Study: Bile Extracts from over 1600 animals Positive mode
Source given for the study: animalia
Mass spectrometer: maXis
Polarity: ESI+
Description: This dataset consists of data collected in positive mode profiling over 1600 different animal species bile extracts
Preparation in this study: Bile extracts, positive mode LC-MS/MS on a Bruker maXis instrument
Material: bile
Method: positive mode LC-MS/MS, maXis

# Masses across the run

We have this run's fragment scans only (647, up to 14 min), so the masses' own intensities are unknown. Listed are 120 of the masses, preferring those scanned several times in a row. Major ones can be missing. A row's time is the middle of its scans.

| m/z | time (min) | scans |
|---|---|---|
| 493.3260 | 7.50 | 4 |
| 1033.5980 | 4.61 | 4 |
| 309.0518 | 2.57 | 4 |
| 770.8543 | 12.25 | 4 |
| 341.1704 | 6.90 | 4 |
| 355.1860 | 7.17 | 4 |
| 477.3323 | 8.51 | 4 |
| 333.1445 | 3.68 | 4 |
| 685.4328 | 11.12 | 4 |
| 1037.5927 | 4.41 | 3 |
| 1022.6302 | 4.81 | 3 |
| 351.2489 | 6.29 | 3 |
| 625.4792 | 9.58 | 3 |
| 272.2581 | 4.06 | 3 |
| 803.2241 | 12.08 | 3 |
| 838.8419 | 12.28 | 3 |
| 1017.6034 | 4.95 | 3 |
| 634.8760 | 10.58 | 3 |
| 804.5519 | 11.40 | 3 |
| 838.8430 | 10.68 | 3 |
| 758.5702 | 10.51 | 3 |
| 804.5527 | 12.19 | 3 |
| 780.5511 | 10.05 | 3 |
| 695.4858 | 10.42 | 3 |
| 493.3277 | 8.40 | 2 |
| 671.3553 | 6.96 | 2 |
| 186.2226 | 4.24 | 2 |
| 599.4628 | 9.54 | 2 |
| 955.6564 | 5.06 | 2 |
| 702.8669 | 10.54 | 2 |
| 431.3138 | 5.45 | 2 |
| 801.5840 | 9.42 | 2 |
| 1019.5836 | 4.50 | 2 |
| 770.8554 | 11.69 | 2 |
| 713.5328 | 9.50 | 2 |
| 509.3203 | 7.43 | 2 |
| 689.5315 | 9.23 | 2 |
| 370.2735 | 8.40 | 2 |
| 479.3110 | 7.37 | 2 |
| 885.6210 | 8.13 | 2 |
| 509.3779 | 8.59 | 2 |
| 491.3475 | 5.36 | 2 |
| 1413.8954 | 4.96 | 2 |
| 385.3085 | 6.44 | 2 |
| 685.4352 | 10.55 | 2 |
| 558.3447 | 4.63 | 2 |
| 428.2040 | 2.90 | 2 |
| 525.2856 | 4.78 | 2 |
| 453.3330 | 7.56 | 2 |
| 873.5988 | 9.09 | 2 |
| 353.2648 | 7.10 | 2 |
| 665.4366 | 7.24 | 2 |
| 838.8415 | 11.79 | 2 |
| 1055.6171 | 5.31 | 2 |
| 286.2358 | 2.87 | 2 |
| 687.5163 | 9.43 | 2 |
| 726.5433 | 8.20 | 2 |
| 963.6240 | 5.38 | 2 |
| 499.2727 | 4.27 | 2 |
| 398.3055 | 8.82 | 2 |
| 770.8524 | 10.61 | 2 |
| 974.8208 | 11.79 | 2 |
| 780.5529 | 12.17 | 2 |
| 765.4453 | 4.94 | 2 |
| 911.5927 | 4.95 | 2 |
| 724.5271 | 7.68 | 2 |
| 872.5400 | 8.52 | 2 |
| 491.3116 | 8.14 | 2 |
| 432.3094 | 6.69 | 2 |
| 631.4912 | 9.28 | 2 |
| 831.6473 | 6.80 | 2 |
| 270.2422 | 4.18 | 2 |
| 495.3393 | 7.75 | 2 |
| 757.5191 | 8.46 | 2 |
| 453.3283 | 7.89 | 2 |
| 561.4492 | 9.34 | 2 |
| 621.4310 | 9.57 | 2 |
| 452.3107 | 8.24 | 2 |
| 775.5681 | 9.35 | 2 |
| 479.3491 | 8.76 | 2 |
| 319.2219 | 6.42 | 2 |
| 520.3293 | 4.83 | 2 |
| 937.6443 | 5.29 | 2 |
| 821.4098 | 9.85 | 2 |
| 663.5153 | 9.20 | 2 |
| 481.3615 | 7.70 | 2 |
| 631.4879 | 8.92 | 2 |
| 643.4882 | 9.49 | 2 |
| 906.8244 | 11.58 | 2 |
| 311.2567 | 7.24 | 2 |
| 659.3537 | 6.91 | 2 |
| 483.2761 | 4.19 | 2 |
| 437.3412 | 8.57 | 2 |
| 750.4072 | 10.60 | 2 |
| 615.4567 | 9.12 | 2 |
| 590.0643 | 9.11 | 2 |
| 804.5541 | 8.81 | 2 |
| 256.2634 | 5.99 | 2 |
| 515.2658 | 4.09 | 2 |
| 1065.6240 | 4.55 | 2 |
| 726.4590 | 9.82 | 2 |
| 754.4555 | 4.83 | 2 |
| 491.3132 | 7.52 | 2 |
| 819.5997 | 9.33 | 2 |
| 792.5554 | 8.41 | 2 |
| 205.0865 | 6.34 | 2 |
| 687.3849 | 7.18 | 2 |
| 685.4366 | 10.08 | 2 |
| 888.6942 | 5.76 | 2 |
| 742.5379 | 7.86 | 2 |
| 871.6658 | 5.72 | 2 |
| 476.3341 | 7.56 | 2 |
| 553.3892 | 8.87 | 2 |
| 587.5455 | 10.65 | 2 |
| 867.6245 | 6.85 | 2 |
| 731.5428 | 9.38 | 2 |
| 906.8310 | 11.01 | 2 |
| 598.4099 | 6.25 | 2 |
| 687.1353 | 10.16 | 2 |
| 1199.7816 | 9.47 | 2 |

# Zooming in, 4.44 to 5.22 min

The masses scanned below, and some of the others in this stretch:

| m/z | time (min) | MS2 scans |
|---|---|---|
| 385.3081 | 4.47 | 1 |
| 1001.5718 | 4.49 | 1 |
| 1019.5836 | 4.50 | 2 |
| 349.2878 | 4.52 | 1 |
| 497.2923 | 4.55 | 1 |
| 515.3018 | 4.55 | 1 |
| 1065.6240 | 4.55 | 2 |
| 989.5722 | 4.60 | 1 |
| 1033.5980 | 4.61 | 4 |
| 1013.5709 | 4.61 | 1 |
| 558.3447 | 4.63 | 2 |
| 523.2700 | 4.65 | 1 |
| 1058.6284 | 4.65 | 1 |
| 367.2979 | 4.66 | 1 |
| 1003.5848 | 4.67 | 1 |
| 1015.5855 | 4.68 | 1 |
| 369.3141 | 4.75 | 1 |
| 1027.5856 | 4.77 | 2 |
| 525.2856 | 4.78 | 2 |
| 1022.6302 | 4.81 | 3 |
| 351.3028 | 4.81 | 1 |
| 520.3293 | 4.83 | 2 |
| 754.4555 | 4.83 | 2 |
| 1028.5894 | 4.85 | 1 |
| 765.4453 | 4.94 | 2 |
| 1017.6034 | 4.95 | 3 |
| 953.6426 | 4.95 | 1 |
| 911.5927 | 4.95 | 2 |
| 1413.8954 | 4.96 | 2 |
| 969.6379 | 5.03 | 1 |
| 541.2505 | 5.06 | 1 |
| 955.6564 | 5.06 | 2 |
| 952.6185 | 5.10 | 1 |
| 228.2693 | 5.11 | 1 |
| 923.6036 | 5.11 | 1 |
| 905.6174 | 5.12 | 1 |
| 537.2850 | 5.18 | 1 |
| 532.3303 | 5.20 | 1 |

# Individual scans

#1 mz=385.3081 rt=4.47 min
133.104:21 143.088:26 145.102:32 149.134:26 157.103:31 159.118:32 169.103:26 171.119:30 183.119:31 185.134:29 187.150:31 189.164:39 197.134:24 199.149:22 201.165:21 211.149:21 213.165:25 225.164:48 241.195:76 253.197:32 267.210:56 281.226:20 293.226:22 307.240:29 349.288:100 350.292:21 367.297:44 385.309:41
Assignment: Fragment formulas: 367.297 C26H39O+, 349.288 C26H37+, 267.210 C20H27+, 241.195 C18H25+, 225.164 C17H21+, 189.164 C14H21+. Ion formula C26H41O2+; adduct and structure open. Likely class: Steroids and steroid derivatives.

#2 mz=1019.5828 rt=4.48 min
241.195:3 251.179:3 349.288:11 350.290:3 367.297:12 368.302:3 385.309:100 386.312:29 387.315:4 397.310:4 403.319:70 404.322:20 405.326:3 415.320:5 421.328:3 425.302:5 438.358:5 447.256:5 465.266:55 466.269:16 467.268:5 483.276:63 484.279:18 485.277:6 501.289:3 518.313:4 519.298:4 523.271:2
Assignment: Ion formula probably C52H91O15S2+. This ion alone may not settle the call.

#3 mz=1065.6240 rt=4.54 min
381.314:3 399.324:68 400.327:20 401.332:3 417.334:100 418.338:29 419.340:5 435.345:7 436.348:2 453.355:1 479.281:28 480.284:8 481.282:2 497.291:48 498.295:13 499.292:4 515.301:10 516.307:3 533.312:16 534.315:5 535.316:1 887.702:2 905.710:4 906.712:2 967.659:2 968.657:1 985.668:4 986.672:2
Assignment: Ion formula C54H97O16S2+; adduct and structure open. Likely class: Steroids and steroid derivatives.
Ranked candidates for C27H48O8S [2M+H]+: 0.24 5b-Cyprinol sulfate, CC(CCCC(CO)COS(=O)(=O)O)C1CCC2C3C(O)CC4CC(O)CCC4(C)C3CC(O)C12C; 0.07 CC(CCCC(CO)COS(=O)(=O)O)C1CCC2C3C(O)CC4CC(O)CCC4(C)C3C(O)CC12C; 0.03 CC(CCCC(C)(O)COS(=O)(=O)O)C1CCC2C3C(O)CC4CC(O)CCC4(C)C3CC(O)C12C; 0.66 not listed

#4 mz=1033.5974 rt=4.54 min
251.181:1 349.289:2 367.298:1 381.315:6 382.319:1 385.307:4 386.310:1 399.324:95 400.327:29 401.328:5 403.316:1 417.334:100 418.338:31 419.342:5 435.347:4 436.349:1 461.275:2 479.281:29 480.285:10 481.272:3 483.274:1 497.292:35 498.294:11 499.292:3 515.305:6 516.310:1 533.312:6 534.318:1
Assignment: Ion formula C52H91N2O14S2+; adduct and structure open. The selected precursor is its M+2 isotope peak.

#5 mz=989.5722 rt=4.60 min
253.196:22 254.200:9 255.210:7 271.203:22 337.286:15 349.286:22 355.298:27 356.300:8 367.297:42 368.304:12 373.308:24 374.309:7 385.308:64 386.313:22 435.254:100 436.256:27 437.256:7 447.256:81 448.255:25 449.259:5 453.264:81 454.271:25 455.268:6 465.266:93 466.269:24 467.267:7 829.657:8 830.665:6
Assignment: Ion formula probably C50H89N2O13S2+. This ion alone may not settle the call.

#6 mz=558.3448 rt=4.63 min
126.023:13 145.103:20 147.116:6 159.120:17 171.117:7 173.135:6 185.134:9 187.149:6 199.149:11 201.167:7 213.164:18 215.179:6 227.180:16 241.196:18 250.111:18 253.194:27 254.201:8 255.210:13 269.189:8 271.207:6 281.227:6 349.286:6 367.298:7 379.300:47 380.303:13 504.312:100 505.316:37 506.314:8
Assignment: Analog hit: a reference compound | CC(CCC(=O)NCCS(=O)(=O)O)C1C(O)CC2C3C(O)CC4CC(O)CCC4(C)C3CCC21C | [M+H]+ | delta +42.0470 | +C3H6. (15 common, 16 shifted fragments) Likely C29H51NO7S, observed as [M+H]+. The link is tentative.

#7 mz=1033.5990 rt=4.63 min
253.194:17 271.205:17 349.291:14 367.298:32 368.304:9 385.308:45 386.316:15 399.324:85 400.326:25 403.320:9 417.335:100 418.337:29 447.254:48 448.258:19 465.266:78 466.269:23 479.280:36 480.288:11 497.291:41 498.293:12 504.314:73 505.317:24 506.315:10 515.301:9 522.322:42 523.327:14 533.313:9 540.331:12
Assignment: Ion formula C52H91N2O14S2+; adduct and structure open. The selected precursor is its M+2 isotope peak.

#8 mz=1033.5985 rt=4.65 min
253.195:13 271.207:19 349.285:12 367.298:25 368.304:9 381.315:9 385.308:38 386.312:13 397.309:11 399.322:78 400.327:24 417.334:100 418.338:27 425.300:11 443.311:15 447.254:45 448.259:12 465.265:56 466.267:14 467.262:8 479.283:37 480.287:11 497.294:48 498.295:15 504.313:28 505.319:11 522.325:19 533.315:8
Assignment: Ion formula probably C52H91N2O14S2+. The selected precursor is its M+2 isotope peak.

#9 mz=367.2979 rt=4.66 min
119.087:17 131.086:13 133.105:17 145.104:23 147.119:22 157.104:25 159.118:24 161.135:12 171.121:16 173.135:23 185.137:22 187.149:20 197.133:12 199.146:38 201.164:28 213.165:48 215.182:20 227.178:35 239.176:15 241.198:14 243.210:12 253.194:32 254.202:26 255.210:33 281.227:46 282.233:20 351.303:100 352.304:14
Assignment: Ranked ion formulas (unconfirmed): C26H39O+ 0.70. Under C26H39O+: fragments: 281.227 C21H29+, 213.165 C16H21+. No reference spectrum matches.

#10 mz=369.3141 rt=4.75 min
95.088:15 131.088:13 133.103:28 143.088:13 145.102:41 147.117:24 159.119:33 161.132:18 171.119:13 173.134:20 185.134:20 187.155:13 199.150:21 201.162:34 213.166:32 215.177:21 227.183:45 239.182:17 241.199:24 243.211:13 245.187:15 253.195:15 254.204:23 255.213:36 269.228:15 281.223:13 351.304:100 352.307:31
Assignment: Losses from the precursor: H2O to 351.304. Assigned ions: 351.304 C26H39+, 145.102 C11H13+. C26H41O+; most likely C26H44O3 as [M+H-2H2O]+. No structure assigned.

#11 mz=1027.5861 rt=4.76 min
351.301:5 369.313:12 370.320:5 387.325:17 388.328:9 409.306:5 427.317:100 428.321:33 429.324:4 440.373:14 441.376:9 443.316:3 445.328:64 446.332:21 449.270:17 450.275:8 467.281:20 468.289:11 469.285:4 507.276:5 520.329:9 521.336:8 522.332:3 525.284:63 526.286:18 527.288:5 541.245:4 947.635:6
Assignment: Ion formula probably C52H92NaO14S2+.

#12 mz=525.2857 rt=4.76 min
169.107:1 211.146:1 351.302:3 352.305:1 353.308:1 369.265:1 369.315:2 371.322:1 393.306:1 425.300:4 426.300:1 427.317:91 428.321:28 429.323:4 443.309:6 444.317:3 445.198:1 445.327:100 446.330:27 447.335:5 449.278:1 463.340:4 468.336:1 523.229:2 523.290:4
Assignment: C26H46NaO7S+; most likely C26H46O7S as [M+Na]+. No structure assigned. Likely class: Steroids and steroid derivatives.

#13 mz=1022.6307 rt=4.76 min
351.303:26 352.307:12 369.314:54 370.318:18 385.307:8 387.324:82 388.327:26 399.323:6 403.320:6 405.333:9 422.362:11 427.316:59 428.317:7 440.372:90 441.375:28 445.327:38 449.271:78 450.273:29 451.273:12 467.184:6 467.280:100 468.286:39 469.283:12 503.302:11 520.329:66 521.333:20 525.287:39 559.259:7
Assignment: Appears at about the same time as scan 12, and the two masses fit one molecule, C26H46O7S, as [M+Na]+ there and [2M+NH4]+ here. So this ion is probably C52H96NO14S2+.

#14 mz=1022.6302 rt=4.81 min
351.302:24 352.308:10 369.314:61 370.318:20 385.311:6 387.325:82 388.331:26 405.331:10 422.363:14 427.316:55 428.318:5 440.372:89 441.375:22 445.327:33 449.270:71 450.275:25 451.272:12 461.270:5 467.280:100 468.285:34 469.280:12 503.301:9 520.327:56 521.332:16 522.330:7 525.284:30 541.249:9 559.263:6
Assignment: Appears at about the same time as scan 12, and together they fit one molecule, C26H46O7S, as [M+Na]+ there and [2M+NH4]+ here. That would make the ion C52H96NO14S2+.

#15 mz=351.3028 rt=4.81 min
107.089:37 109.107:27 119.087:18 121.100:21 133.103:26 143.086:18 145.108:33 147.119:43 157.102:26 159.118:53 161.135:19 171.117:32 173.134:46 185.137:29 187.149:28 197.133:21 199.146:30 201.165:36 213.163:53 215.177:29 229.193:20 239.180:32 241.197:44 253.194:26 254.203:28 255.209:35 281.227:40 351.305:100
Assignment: Fragment formulas: 213.163 C16H21+, 173.134 C13H17+. Ion formula C26H39+; adduct and structure open. Likely class: Steroids and steroid derivatives.

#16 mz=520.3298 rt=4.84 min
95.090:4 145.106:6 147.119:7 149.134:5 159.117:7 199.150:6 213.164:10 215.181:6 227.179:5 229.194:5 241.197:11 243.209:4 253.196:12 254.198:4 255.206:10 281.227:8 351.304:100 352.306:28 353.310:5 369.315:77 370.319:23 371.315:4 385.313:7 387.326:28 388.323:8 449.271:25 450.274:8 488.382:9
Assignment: Comes out with scan 12, and together they fit one molecule, C26H46O7S, as [M+Na]+ there and [M+NH4]+ here. So this ion is probably C26H50NO7S+.

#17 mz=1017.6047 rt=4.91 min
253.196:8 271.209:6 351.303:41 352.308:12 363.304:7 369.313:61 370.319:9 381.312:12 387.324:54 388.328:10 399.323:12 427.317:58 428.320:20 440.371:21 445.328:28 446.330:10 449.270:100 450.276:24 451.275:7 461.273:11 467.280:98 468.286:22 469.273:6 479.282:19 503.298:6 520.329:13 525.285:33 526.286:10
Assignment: Ion formula probably C52H93N2O13S2+. This ion alone may not settle the call.

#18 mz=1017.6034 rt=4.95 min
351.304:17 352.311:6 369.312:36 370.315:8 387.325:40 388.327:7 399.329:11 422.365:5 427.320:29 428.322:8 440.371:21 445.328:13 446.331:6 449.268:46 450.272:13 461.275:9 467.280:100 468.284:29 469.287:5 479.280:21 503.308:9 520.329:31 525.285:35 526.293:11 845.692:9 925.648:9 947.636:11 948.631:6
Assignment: Ion formula probably C52H93N2O13S2+. This ion alone may not settle the call.

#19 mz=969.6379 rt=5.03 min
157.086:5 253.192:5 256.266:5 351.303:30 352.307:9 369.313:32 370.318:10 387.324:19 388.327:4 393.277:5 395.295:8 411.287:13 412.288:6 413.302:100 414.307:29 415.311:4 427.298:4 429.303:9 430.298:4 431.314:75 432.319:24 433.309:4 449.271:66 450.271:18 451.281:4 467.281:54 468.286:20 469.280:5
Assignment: Ion formula probably C60H89O10+. This ion alone may not settle the call.

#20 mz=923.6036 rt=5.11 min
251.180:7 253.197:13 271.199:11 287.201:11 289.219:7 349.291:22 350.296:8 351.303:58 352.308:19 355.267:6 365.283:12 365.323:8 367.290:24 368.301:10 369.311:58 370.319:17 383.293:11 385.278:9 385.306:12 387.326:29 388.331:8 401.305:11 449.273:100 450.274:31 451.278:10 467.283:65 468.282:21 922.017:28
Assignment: Ion formula probably C52H86N2NaO10+. The selected precursor is its M+2 isotope peak.

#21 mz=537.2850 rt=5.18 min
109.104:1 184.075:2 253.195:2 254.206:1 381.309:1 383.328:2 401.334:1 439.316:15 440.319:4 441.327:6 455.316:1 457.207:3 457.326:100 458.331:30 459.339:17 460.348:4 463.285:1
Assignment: Fragments: 457.326 C27H46NaO4+, 439.316 C27H44NaO3+. C27H46NaO7S+; most likely C27H46O7S as [M+Na]+. No structure assigned. Likely class: Steroids and steroid derivatives.

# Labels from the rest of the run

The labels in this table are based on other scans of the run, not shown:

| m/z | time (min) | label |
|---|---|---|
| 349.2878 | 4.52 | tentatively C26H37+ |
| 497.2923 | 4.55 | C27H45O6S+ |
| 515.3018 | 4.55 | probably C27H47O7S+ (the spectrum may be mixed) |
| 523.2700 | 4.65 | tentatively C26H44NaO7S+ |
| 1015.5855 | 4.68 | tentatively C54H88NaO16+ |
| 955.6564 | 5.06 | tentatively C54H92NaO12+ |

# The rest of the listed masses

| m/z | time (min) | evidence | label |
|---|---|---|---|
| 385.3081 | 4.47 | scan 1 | C26H41O2+ |
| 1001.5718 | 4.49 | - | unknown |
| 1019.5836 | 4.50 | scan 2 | tentatively C52H91O15S2+ |
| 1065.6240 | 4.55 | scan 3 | C54H97O16S2+ |
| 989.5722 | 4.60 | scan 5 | tentatively C50H89N2O13S2+ |
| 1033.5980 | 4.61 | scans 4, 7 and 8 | perhaps an isotope peak of C52H91N2O14S2+ |
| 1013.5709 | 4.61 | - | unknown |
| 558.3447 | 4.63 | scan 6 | probably C29H51NO7S [M+H]+ |
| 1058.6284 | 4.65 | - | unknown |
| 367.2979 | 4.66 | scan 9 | unknown |
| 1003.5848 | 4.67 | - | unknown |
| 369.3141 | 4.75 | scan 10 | probably C26H44O3 [M+H-2H2O]+ |
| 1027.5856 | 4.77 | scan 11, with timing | probably [2M+Na]+ of the molecule that gives 525.2856 (C26H46O7S) |
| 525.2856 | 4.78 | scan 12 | probably C26H46O7S [M+Na]+ |
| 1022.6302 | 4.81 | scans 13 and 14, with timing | probably [2M+NH4]+ of the molecule that gives 525.2856 (C26H46O7S) |
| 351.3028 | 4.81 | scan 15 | C26H39+ |
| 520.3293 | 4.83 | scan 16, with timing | probably [M+NH4]+ of the molecule that gives 525.2856 (C26H46O7S) |
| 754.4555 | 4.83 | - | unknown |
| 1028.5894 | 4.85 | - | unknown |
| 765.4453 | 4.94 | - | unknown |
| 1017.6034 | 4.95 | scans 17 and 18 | tentatively C52H93N2O13S2+ |
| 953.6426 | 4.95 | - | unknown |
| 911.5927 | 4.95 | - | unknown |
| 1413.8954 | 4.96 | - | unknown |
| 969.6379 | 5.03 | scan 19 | tentatively C60H89O10+ |
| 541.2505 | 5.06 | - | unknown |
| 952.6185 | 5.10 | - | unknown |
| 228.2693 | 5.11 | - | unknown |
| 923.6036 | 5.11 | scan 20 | perhaps an isotope peak of C52H86N2NaO10+ |
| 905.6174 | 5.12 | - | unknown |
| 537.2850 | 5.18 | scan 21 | probably C27H46O7S [M+Na]+ |
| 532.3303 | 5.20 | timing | probably [M+NH4]+ of the molecule that gives 537.2850 (C27H46O7S) |

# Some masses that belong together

- At 4.78 min, 4 masses probably come from one molecule, C26H46O7S: 525.2856 [M+Na]+, 520.3293 [M+NH4]+, 1027.5856 [2M+Na]+ and 1022.6302 [2M+NH4]+.
- At 5.18 min, 2 masses probably come from one molecule, C27H46O7S: 537.2850 [M+Na]+ and 532.3303 [M+NH4]+.